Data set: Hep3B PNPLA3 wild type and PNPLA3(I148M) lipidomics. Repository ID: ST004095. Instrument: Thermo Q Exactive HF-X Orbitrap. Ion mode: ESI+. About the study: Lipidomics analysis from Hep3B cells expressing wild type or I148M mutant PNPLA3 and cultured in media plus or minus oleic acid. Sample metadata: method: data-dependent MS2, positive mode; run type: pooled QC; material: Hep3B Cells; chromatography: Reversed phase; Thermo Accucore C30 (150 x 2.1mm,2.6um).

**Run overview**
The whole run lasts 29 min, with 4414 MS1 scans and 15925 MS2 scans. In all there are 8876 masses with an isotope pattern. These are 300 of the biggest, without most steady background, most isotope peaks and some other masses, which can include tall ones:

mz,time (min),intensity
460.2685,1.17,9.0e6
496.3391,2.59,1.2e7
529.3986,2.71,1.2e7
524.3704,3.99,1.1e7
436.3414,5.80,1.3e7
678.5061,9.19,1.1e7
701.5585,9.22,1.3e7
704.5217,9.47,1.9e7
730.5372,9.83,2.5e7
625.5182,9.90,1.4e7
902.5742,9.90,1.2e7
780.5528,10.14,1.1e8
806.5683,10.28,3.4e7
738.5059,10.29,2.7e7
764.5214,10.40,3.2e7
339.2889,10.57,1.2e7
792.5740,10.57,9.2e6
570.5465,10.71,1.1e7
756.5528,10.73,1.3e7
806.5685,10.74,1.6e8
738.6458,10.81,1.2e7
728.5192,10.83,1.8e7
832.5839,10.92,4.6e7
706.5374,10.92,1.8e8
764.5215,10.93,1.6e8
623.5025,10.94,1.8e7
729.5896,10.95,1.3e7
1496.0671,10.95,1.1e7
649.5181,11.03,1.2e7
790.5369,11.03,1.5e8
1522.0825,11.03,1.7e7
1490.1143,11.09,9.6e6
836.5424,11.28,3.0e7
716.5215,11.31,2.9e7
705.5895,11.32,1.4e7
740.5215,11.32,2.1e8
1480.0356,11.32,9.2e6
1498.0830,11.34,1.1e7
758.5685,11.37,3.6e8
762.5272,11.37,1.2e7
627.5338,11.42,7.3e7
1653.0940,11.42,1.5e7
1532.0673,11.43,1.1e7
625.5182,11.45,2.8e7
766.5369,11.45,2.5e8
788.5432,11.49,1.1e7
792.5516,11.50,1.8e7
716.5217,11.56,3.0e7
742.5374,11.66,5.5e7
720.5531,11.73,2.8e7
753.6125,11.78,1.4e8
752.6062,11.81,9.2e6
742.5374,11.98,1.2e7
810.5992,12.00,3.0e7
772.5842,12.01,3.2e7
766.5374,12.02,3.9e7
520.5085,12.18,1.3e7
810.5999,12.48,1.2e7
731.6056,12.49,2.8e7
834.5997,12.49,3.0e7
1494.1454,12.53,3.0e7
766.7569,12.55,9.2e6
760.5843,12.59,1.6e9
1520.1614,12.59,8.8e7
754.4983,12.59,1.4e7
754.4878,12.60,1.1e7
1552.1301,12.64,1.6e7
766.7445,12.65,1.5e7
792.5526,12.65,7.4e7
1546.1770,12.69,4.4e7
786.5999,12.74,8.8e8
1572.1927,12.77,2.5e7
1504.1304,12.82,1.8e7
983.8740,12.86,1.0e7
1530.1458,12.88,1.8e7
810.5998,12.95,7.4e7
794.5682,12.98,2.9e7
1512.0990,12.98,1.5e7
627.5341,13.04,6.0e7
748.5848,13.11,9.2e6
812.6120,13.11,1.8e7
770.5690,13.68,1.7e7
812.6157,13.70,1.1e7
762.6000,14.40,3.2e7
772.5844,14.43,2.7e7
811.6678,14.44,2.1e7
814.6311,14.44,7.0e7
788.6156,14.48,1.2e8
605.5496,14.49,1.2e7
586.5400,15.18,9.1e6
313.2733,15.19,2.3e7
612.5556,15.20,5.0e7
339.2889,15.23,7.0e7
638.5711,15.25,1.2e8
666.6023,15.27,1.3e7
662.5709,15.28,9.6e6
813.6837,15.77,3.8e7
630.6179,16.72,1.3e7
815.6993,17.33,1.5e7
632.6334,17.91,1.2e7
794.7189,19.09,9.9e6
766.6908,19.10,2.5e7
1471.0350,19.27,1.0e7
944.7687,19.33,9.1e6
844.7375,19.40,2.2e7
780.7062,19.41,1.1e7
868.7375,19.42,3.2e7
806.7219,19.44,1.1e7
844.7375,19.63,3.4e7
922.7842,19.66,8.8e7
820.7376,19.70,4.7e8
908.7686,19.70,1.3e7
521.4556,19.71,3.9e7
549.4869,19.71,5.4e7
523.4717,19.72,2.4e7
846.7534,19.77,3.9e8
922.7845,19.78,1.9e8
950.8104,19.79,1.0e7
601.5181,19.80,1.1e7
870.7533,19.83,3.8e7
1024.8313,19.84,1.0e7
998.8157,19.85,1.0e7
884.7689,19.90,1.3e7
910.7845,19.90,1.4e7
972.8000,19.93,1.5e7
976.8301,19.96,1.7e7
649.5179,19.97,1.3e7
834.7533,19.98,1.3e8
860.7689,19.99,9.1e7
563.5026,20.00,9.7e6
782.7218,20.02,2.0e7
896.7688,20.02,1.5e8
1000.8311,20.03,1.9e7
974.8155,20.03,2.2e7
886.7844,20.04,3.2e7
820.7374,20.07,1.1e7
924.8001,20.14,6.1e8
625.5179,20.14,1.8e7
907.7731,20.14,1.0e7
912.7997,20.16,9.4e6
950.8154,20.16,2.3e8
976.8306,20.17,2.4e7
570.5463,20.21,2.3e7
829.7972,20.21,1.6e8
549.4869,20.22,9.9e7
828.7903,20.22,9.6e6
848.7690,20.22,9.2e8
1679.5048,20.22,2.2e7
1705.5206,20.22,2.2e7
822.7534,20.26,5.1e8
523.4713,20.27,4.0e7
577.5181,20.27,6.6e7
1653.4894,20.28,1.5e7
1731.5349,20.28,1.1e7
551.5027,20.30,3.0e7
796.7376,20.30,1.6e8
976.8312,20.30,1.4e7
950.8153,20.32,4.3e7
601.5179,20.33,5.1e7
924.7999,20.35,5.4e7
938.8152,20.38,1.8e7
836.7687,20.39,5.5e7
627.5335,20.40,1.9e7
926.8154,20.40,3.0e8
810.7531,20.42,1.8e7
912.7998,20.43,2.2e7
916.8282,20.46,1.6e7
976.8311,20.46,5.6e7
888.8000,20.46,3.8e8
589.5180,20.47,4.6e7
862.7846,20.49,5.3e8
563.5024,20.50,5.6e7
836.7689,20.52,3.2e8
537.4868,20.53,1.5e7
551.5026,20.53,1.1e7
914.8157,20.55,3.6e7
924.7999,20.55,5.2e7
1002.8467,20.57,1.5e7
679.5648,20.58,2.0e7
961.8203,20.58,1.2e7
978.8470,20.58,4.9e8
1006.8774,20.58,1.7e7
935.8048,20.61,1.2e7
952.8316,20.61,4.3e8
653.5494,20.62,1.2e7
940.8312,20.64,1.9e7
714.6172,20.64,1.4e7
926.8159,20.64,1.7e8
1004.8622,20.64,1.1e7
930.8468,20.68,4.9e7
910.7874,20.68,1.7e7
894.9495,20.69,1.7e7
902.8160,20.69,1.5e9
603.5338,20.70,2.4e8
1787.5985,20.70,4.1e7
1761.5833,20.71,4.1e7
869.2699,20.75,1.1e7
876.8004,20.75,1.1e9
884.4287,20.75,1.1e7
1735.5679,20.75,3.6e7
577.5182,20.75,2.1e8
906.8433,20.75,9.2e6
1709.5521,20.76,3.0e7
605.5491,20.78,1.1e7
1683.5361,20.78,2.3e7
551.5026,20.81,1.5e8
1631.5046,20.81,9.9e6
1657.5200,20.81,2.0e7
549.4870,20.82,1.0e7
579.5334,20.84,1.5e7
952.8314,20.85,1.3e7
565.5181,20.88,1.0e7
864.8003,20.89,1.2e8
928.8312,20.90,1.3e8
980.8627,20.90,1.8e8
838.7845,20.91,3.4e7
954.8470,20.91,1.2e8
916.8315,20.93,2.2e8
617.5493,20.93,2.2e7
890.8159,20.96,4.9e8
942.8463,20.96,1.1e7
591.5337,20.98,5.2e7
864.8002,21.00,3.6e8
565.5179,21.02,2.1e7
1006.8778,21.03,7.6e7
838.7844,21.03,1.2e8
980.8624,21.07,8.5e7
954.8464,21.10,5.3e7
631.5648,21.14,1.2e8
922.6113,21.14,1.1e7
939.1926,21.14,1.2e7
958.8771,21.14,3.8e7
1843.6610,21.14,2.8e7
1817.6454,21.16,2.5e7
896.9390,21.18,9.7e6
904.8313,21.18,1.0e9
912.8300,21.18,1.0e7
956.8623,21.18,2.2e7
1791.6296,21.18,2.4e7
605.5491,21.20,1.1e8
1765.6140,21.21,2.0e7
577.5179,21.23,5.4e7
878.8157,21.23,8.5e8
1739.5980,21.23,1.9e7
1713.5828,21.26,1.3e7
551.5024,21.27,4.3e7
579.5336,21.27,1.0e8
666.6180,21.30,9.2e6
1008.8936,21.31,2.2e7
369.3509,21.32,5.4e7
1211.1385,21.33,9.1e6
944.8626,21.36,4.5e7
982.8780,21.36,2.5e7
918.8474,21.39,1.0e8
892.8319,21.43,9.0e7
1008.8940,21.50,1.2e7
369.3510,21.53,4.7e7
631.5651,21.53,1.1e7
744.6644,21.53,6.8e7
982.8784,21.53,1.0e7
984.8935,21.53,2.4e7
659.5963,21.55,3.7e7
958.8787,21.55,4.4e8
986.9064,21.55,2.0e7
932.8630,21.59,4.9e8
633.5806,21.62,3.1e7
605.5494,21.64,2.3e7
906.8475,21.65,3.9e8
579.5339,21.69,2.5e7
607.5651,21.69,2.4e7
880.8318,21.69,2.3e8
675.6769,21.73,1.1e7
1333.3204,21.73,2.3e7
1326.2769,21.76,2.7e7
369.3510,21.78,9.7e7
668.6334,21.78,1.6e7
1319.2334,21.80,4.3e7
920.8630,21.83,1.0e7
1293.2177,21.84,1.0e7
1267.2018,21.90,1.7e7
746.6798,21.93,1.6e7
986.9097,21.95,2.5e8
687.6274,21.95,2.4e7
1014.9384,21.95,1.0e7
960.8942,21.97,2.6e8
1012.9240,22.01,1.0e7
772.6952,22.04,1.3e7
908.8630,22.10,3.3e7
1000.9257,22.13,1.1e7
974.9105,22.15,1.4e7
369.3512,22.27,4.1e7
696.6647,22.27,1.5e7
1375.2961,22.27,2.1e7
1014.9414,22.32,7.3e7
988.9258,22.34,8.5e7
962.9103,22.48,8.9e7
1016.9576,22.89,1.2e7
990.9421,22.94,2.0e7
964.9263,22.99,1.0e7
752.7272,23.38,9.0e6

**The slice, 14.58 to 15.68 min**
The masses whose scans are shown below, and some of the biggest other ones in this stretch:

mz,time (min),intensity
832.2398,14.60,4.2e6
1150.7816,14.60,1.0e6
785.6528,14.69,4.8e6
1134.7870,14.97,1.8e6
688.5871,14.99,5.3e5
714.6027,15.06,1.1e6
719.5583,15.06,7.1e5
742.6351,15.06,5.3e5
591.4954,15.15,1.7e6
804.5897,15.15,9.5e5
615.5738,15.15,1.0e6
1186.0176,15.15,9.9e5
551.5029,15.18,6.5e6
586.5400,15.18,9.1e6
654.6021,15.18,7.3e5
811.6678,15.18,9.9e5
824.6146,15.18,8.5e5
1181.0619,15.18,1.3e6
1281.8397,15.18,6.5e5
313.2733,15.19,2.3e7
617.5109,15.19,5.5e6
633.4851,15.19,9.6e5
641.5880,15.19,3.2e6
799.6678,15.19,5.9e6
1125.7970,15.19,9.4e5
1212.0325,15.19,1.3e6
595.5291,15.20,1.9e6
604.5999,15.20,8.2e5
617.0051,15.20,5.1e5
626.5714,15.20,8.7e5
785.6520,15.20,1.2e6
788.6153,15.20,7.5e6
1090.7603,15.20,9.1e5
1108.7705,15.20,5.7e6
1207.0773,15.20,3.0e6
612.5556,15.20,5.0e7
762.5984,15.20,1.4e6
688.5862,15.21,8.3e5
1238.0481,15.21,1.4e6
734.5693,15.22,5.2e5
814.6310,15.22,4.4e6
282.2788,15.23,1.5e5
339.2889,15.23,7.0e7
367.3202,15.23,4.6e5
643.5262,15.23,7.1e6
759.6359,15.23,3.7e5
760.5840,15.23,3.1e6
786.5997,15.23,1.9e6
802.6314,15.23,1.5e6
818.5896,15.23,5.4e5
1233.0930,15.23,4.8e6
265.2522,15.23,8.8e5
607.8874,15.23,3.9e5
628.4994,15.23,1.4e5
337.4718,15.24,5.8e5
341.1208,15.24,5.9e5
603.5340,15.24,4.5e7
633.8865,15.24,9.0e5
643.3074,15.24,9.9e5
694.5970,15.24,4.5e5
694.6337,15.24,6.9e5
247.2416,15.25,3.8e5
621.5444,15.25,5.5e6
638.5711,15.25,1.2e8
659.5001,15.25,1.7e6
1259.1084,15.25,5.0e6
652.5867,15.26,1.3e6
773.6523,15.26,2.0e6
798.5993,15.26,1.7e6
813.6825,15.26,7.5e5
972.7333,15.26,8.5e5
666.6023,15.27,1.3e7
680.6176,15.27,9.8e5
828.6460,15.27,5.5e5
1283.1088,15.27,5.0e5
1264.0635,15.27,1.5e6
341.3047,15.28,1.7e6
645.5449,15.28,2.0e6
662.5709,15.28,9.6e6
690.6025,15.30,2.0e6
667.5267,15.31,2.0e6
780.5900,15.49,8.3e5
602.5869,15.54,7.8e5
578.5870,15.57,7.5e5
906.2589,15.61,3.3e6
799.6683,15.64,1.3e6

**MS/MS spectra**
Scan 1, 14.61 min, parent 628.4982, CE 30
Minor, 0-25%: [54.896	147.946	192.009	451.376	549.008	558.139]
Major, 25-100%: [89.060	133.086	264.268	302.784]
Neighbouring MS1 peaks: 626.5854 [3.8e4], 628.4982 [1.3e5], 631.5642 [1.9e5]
No annotation.

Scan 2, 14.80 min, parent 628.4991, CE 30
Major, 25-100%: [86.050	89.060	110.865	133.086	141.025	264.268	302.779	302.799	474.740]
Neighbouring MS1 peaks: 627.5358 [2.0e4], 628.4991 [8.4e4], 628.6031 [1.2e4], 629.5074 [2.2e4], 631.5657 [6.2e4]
Ion formula probably C32H70NO10+. Some main peaks are unassigned, so the spectrum may be mixed.

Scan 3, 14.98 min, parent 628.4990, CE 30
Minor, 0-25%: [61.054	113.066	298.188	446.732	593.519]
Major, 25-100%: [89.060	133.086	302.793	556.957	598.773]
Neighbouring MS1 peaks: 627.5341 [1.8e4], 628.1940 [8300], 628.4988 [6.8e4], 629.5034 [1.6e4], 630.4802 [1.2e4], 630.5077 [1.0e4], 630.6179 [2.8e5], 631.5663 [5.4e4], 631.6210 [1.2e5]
Ion formula probably C32H70NO10+. Some main peaks are unassigned, so the spectrum may be mixed.

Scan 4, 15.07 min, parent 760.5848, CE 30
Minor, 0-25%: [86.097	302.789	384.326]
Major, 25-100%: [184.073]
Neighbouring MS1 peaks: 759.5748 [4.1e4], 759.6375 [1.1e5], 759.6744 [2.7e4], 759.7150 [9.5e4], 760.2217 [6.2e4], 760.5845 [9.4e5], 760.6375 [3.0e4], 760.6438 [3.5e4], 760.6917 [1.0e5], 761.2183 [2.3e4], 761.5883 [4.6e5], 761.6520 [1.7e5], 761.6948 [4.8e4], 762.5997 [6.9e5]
Lipid: PC 34:1 (C42H82NO8P, [M+H]+).
Peaks: 184.073 C5H15NO4P+

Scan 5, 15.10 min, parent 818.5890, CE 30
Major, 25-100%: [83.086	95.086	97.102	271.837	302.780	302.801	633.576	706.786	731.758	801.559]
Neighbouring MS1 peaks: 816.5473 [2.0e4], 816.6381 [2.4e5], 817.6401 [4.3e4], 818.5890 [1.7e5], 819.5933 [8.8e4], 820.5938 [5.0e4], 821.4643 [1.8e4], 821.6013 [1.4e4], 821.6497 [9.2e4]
Ion formula probably C44H85NO10P+. This scan alone may not settle the call. Some main peaks are unassigned, so the spectrum may be mixed.

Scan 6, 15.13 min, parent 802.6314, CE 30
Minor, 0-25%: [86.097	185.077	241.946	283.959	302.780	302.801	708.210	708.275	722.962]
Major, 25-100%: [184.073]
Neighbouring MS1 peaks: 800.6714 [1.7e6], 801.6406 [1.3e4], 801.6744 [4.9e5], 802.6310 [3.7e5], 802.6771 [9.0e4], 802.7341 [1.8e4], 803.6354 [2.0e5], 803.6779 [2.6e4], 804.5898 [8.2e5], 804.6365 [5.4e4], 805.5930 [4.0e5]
PC 37:1, C45H88NO8P, [M+H]+; phosphatidylcholine by its class-specific fragments.
Peaks: 184.073 C5H15NO4P+

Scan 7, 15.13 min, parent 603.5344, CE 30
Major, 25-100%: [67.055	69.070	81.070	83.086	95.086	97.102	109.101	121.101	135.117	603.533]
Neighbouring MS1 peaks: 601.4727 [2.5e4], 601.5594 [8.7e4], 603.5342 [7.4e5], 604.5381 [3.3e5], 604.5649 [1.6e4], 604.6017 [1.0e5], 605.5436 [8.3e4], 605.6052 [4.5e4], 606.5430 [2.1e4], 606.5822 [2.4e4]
Ion formula C39H71O4+; adduct and structure open. Confidence 1.00. Class: Glycerolipids.
Peaks: 67.055 C5H7+; 69.070 C5H9+; 81.070 C6H9+; 83.086 C6H11+; 95.086 C7H11+; 97.102 C7H13+; 109.101 C8H13+; 121.101 C9H13+; 135.117 C10H15+; 603.533 C39H71O4+ (precursor)

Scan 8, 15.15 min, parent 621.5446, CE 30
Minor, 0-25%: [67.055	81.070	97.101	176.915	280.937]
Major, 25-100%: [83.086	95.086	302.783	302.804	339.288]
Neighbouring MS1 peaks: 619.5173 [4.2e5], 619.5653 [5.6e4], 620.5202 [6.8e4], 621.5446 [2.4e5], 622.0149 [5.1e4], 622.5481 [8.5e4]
Ion formula probably C39H73O5+. Some main peaks are unassigned, so the spectrum may be mixed.

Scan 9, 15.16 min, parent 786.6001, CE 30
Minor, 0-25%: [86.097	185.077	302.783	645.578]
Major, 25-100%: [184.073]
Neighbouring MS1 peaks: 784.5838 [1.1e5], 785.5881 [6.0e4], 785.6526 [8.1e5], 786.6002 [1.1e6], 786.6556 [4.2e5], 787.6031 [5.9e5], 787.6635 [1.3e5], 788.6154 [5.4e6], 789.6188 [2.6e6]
Lipid: PC 36:2 (C44H84NO8P, [M+H]+).
Peaks: 184.073 C5H15NO4P+

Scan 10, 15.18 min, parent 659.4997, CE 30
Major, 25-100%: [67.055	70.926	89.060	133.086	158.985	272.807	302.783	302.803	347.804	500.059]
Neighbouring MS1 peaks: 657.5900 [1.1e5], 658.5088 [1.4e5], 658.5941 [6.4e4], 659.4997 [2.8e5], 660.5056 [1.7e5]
Elutes with scan 8, and together they fit one molecule, C39H72O5, as [M+H]+ there and [M+K]+ here. That would make the ion C39H72KO5+.

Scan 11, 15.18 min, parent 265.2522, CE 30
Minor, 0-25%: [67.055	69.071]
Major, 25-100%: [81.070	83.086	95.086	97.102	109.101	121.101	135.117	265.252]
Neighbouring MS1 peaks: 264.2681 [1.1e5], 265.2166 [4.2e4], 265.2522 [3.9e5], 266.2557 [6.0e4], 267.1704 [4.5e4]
Ion formula C18H33O+; adduct and structure open. Confidence 1.00. Class: Fatty Acyls.
Peaks: 67.055 C5H7+ (loss of C13H26O); 69.071 C5H9+ (loss of C13H24O); 81.070 C6H9+ (loss of C12H24O); 83.086 C6H11+ (loss of C12H22O); 95.086 C7H11+ (loss of C11H22O); 97.102 C7H13+ (loss of C11H20O); 109.101 C8H13+ (loss of C10H20O); 121.101 C9H13+ (loss of C9H20O); 135.117 C10H15+ (loss of C8H18O); 265.252 C18H33O+ (precursor)

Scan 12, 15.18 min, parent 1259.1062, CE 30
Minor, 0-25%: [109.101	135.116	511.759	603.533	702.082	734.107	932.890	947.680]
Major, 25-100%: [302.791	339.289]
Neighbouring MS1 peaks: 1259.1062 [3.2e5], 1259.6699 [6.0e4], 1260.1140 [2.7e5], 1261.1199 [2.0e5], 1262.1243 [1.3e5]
Elutes with scan 8, and together they fit one molecule, C39H72O5, as [M+H]+ there and [2M+NH4]+ here. So this ion is probably C78H148NO10+.
Peaks: 109.101 C8H13+; 135.116 C10H15+; 339.289 C21H39O3+

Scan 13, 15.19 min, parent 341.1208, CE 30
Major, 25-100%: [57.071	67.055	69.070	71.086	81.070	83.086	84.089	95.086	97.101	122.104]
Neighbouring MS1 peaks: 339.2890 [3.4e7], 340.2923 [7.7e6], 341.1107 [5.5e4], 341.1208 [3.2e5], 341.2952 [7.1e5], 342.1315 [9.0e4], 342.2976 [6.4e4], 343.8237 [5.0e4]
No confident match or formula. The spectrum may be mixed.

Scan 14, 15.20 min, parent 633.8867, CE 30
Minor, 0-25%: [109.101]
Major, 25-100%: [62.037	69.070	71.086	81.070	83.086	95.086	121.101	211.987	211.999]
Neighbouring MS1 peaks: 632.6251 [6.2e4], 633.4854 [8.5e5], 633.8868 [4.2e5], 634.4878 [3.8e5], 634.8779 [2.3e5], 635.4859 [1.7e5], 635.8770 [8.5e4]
Not annotated. The spectrum may be mixed.

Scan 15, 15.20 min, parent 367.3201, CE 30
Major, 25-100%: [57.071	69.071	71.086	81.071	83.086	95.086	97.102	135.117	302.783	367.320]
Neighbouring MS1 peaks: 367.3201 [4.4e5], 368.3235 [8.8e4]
Ion formula probably C23H43O3+. Confidence 0.60.
Peaks: 57.071 C4H9+; 69.071 C5H9+; 71.086 C5H11+; 81.071 C6H9+; 83.086 C6H11+; 95.086 C7H11+; 97.102 C7H13+; 135.117 C10H15+; 367.320 C23H43O3+ (precursor)

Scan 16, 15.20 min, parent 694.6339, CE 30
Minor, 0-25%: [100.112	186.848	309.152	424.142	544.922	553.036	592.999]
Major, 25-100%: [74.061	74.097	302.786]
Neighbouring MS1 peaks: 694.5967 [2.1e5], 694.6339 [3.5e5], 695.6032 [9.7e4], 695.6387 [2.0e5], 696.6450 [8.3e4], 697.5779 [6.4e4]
No confident match or formula.

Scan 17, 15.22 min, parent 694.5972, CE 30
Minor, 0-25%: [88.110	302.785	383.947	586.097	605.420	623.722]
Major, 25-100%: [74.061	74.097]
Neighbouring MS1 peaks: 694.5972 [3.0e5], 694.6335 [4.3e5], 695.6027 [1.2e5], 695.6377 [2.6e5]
Ranked ion formulas (unconfirmed): C42H80NO6+ 0.85. The spectrum may be mixed.

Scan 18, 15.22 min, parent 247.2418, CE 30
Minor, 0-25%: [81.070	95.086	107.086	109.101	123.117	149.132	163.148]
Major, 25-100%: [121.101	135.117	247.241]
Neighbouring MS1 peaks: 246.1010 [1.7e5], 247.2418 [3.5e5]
Ion formula C18H31+; adduct and structure open. Confidence 1.00.
Peaks: 81.070 C6H9+ (loss of C12H22); 95.086 C7H11+ (loss of C11H20); 107.086 C8H11+ (loss of C10H20); 109.101 C8H13+ (loss of C10H18); 121.101 C9H13+ (loss of C9H18); 123.117 C9H15+ (loss of C9H16); 135.117 C10H15+ (loss of C8H16); 149.132 C11H17+ (loss of C7H14); 163.148 C12H19+ (loss of C6H12); 247.241 C18H31+ (precursor)

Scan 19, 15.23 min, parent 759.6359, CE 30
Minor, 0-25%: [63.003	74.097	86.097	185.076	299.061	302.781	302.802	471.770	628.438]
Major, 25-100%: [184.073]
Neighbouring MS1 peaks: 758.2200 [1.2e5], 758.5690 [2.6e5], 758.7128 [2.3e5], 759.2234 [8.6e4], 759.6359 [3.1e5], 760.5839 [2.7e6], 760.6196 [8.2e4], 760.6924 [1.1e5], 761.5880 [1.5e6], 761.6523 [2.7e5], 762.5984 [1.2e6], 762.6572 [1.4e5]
sphingomyelin; SM 38:1;O2; C43H87N2O6P; [M+H]+.
Peaks: 74.097 C4H12N+; 184.073 C5H15NO4P+

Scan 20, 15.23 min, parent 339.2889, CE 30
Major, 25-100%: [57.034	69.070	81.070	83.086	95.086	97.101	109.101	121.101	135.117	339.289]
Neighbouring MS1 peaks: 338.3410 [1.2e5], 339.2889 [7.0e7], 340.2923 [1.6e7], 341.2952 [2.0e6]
Ion formula C21H39O3+; adduct and structure open. Confidence 1.00. Class: Glycerolipids. May be an in-source fragment.
Peaks: 57.034 C3H5O+; 69.070 C5H9+; 81.070 C6H9+; 83.086 C6H11+; 95.086 C7H11+; 97.101 C7H13+; 109.101 C8H13+; 121.101 C9H13+; 135.117 C10H15+; 339.289 C21H39O3+ (precursor)

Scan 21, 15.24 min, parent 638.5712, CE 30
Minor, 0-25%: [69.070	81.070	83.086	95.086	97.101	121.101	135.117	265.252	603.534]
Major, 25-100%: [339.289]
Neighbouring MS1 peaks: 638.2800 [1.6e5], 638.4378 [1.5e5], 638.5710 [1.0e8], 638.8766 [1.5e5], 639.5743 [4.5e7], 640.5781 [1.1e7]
Elutes with scan 8, and the two masses fit one molecule, C39H72O5, as [M+H]+ there and [M+NH4]+ here. Lipid: DG 18:1_18:1 (C39H72O5, [M+NH4]+).
Peaks: 69.070 C5H9+; 81.070 C6H9+; 83.086 C6H11+; 95.086 C7H11+; 97.101 C7H13+; 121.101 C9H13+; 135.117 C10H15+; 265.252 C18H33O+

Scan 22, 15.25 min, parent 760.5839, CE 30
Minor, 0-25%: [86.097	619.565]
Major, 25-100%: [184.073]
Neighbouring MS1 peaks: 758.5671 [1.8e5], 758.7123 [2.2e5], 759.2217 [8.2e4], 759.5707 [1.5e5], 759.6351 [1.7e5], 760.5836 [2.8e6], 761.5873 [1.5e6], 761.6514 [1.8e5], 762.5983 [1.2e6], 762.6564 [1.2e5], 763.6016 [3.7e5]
Fragments are those of a phosphatidylcholine. Mass fits PC 34:1, C42H82NO8P, as [M+H]+.
Peaks: 86.097 C5H12N+; 184.073 C5H15NO4P+

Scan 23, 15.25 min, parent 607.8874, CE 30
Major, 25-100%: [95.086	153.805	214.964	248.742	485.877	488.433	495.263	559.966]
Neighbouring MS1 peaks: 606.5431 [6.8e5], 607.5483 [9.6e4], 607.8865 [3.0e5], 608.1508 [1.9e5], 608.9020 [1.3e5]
Reads as inorganic or metal-containing ion. Confidence 0.65.

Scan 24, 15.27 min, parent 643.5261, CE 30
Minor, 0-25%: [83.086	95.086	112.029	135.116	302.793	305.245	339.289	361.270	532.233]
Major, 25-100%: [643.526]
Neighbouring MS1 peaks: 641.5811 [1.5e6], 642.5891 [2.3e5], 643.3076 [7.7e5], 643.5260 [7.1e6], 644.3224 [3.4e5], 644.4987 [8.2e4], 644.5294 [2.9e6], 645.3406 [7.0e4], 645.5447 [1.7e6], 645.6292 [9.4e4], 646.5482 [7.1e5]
Comes out with scan 21, and together they fit one molecule, C39H72O5, as [M+NH4]+ there and [M+Na]+ here. The ion is then C39H72NaO5+.

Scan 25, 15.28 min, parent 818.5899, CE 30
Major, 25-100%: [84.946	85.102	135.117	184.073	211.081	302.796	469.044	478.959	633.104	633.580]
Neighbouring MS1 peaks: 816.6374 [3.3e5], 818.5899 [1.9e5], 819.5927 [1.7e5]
[M+H]+ of PS 38:1, C44H84NO10P (rule-based lipid annotation).
Peaks: 85.102 C6H13+; 135.117 C10H15+; 211.081 C7H15O7+

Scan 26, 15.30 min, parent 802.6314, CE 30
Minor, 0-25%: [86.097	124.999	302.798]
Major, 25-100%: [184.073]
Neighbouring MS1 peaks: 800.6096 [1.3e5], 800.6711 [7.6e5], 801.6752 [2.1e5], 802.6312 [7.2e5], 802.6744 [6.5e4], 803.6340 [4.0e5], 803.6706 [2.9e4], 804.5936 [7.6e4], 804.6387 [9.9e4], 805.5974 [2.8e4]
[M+H]+ of PC 37:1, C45H88NO8P (rule-based lipid annotation). Only the total of carbons and double bonds is known.
Peaks: 184.073 C5H15NO4P+

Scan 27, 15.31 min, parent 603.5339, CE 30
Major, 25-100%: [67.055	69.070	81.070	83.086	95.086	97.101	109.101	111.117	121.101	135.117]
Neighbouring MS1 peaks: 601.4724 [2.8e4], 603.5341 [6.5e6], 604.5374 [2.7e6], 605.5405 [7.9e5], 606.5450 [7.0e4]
Likely formula C39H72O5 ([M+H-H2O]+, ion C39H71O4+). Confidence 0.95. Class: Glycerolipids.
Peaks: 67.055 C5H7+; 69.070 C5H9+; 81.070 C6H9+; 83.086 C6H11+; 95.086 C7H11+; 97.101 C7H13+; 109.101 C8H13+; 111.117 C8H15+; 121.101 C9H13+; 135.117 C10H15+

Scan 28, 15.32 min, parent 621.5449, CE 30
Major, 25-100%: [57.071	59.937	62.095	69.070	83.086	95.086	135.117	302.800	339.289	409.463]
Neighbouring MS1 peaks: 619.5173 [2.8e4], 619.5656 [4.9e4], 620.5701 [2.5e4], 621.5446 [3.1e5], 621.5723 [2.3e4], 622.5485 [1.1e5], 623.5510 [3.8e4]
Comes out with scan 21, and the two masses fit one molecule, C39H72O5, as [M+NH4]+ there and [M+H]+ here. That would make the ion C39H73O5+.

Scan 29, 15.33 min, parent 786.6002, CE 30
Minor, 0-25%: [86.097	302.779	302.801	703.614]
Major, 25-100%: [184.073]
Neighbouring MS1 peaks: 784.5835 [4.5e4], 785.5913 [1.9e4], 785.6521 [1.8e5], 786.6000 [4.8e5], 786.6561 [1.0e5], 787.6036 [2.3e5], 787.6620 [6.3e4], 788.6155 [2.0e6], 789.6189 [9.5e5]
Lipid: PC 36:2 (C44H84NO8P, [M+H]+).
Peaks: 86.097 C5H12N+; 184.073 C5H15NO4P+

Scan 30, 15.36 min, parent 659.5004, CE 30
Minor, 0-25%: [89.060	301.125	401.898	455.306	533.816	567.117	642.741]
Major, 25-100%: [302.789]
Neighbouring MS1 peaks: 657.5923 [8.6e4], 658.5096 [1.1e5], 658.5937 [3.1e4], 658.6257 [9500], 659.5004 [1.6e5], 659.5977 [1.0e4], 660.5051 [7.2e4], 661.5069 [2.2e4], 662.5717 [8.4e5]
Appears at about the same time as scan 21, and together they fit one molecule, C39H72O5, as [M+NH4]+ there and [M+K]+ here. So this ion is probably C39H72KO5+.

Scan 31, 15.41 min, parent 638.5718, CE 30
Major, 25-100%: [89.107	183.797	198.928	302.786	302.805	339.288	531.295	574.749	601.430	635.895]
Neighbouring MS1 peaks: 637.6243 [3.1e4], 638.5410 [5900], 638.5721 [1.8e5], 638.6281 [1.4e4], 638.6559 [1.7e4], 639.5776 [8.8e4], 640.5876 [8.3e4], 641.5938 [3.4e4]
This mass peaks at the same time as that of scan 8, and the two masses fit one molecule, C39H72O5, as [M+H]+ there and [M+NH4]+ here. From this scan alone: Reads as inorganic or metal-containing ion. Confidence 0.65.

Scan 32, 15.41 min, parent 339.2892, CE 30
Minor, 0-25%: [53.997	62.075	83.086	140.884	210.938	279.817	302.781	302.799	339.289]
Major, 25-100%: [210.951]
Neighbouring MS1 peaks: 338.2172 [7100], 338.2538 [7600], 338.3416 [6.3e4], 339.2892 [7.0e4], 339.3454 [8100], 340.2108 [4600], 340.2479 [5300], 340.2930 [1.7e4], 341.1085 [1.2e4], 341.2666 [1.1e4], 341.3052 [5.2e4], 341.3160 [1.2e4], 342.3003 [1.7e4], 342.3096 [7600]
Ion formula C21H39O3+; adduct and structure open. This scan alone may not settle the call. Some main peaks are unassigned, so the spectrum may be mixed.

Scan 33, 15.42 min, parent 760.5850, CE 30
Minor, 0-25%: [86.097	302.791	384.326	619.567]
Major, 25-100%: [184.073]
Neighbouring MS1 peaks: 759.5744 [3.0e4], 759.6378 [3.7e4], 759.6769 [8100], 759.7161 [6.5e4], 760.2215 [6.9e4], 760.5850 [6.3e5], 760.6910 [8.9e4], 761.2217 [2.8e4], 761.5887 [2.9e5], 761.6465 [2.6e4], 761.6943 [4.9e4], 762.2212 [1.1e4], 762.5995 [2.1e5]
Lipid: PC 34:1 (C42H82NO8P, [M+H]+).
Peaks: 184.073 C5H15NO4P+

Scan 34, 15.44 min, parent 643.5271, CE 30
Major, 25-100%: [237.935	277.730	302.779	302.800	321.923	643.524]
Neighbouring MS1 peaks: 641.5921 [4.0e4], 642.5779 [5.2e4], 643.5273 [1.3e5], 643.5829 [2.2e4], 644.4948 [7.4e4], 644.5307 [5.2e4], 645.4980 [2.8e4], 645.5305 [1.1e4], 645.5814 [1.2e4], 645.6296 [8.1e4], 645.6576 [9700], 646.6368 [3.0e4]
This mass peaks at the same time as that of scan 21, and the two masses fit one molecule, C39H72O5, as [M+NH4]+ there and [M+Na]+ here. From this scan alone: Reads as inorganic or metal-containing ion. Confidence 0.65.

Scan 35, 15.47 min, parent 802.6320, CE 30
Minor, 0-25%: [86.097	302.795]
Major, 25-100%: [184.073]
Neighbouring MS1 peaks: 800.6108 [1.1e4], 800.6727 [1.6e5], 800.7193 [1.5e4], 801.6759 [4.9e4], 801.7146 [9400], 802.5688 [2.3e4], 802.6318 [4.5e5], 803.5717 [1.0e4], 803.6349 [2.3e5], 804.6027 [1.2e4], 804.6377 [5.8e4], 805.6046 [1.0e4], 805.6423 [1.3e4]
phosphatidylcholine; PC 37:1; C45H88NO8P; [M+H]+.
Peaks: 86.097 C5H12N+; 184.073 C5H15NO4P+

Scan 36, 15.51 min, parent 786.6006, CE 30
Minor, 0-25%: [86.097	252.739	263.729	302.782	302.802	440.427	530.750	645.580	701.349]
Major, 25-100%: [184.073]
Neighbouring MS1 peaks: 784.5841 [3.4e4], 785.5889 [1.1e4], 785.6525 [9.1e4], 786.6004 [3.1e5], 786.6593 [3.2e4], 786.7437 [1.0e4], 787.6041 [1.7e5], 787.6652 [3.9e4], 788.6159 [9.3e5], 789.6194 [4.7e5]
[M+H]+ of PC 36:2, C44H84NO8P (rule-based lipid annotation).
Peaks: 184.073 C5H15NO4P+

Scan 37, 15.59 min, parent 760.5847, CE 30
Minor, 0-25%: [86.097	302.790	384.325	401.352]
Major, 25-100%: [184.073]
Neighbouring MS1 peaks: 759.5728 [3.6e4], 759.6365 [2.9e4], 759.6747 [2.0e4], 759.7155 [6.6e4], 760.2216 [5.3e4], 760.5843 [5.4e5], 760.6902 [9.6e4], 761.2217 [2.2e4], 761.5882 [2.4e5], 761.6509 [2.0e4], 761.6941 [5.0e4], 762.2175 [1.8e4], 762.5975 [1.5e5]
phosphatidylcholine; PC 34:1; C42H82NO8P; [M+H]+.
Peaks: 86.097 C5H12N+; 184.073 C5H15NO4P+

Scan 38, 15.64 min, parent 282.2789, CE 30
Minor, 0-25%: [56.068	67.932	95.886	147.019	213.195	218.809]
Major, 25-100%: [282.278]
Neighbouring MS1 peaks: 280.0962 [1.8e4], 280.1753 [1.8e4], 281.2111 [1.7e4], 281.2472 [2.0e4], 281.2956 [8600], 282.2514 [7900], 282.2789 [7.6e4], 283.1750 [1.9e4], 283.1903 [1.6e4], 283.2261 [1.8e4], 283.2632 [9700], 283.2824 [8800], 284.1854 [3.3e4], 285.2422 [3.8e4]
Ion formula probably C18H36NO+. May be an in-source fragment. Some main peaks are unassigned, so the spectrum may be mixed.

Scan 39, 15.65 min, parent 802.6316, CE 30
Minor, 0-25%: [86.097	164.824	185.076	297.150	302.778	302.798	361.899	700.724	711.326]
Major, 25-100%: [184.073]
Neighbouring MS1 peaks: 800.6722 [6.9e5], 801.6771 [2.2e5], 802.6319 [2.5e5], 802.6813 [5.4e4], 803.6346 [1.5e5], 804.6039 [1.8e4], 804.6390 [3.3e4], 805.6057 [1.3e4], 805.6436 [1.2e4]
Fragments are those of a phosphatidylcholine. Mass fits PC 37:1, C45H88NO8P, as [M+H]+.
Peaks: 86.097 C5H12N+; 184.073 C5H15NO4P+

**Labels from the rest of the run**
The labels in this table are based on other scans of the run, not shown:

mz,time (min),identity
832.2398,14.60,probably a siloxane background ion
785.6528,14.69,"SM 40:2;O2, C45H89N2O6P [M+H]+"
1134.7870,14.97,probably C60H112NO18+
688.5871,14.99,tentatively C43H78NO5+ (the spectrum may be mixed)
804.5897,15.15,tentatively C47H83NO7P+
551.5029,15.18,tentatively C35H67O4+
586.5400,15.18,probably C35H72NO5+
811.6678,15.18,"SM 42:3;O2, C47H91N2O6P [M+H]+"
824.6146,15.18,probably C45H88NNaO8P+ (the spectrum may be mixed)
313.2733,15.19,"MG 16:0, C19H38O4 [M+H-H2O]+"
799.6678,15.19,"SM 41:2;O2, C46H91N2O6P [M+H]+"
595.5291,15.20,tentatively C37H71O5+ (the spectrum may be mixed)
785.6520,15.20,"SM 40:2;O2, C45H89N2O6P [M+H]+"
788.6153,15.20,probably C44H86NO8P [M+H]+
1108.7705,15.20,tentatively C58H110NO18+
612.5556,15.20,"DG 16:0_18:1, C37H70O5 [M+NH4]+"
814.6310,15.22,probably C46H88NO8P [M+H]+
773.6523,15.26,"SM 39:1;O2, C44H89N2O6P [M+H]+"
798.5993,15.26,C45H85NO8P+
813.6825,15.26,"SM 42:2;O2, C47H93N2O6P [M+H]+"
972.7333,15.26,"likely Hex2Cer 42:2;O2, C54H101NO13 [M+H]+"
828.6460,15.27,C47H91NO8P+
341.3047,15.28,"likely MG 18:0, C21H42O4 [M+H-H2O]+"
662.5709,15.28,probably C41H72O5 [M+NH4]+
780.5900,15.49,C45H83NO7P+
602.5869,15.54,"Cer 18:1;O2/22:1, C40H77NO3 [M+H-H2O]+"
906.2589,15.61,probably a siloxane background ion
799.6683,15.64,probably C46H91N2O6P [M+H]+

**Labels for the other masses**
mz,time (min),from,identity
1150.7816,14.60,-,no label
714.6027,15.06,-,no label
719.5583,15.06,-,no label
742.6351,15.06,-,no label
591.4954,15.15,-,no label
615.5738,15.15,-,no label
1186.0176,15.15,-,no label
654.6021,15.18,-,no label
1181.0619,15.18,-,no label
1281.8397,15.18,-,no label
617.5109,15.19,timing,probably [M+Na]+ of the molecule that gives 612.5556 (DG 16:0_18:1)
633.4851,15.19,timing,probably [M+K]+ of the molecule that gives 612.5556 (DG 16:0_18:1)
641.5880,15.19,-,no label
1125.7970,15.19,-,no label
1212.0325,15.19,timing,probably [2M+Na]+ of the molecule that gives 612.5556 (DG 16:0_18:1)
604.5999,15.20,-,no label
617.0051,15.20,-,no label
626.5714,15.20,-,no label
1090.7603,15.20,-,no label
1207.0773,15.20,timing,probably [2M+NH4]+ of the molecule that gives 612.5556 (DG 16:0_18:1)
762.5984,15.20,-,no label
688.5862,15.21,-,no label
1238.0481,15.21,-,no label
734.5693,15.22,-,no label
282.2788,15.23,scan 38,tentatively C18H36NO+ (the spectrum may be mixed)
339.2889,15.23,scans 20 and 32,C21H39O3+
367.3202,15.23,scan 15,tentatively C23H43O3+
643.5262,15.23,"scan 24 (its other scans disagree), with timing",probably [M+Na]+ of the molecule that gives 638.5711 (DG 18:1_18:1)
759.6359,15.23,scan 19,"SM 38:1;O2, C43H87N2O6P [M+H]+"
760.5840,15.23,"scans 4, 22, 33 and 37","PC 34:1, C42H82NO8P [M+H]+"
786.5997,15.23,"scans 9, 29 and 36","PC 36:2, C44H84NO8P [M+H]+"
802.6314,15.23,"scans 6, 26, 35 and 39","PC 37:1, C45H88NO8P [M+H]+"
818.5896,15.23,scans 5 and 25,"PS 38:1, C44H84NO10P [M+H]+"
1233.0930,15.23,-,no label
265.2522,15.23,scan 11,C18H33O+
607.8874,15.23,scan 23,probably an inorganic or metal-containing ion
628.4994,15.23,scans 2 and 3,tentatively C32H70NO10+ (the spectrum may be mixed)
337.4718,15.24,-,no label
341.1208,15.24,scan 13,no label
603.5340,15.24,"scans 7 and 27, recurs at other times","probably C39H72O5 [M+H-H2O]+ (perhaps background, or a peak's tail)"
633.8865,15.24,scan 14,no label
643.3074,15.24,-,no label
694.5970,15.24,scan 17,no label
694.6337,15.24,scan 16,no label
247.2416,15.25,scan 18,C18H31+
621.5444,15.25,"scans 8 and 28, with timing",probably [M+H]+ of the molecule that gives 638.5711 (DG 18:1_18:1)
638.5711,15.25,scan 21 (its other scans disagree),"DG 18:1_18:1, C39H72O5 [M+NH4]+"
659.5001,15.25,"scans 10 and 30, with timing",probably [M+K]+ of the molecule that gives 638.5711 (DG 18:1_18:1)
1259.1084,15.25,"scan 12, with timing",probably [2M+NH4]+ of the molecule that gives 638.5711 (DG 18:1_18:1)
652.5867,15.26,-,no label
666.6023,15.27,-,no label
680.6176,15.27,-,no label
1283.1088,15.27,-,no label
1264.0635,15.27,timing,probably [2M+Na]+ of the molecule that gives 638.5711 (DG 18:1_18:1)
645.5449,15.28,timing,probably [M+H]+ of the molecule that gives 662.5709 (C41H72O5)
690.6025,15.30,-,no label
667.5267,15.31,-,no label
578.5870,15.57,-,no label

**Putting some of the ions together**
- At 15.20 min, 5 masses probably come from one molecule, DG 16:0_18:1 (C37H70O5): 612.5556 [M+NH4]+, 617.5109 [M+Na]+, 633.4851 [M+K]+, 1212.0325 [2M+Na]+ and 1207.0773 [2M+NH4]+.
- At 15.25 min, 6 masses probably come from one molecule, DG 18:1_18:1 (C39H72O5): 638.5711 [M+NH4]+, 621.5444 [M+H]+, 643.5262 [M+Na]+, 659.5001 [M+K]+, 1264.0635 [2M+Na]+ and 1259.1084 [2M+NH4]+.
- At 15.28 min, 2 masses probably come from one molecule, C41H72O5: 662.5709 [M+NH4]+ and 645.5449 [M+H]+.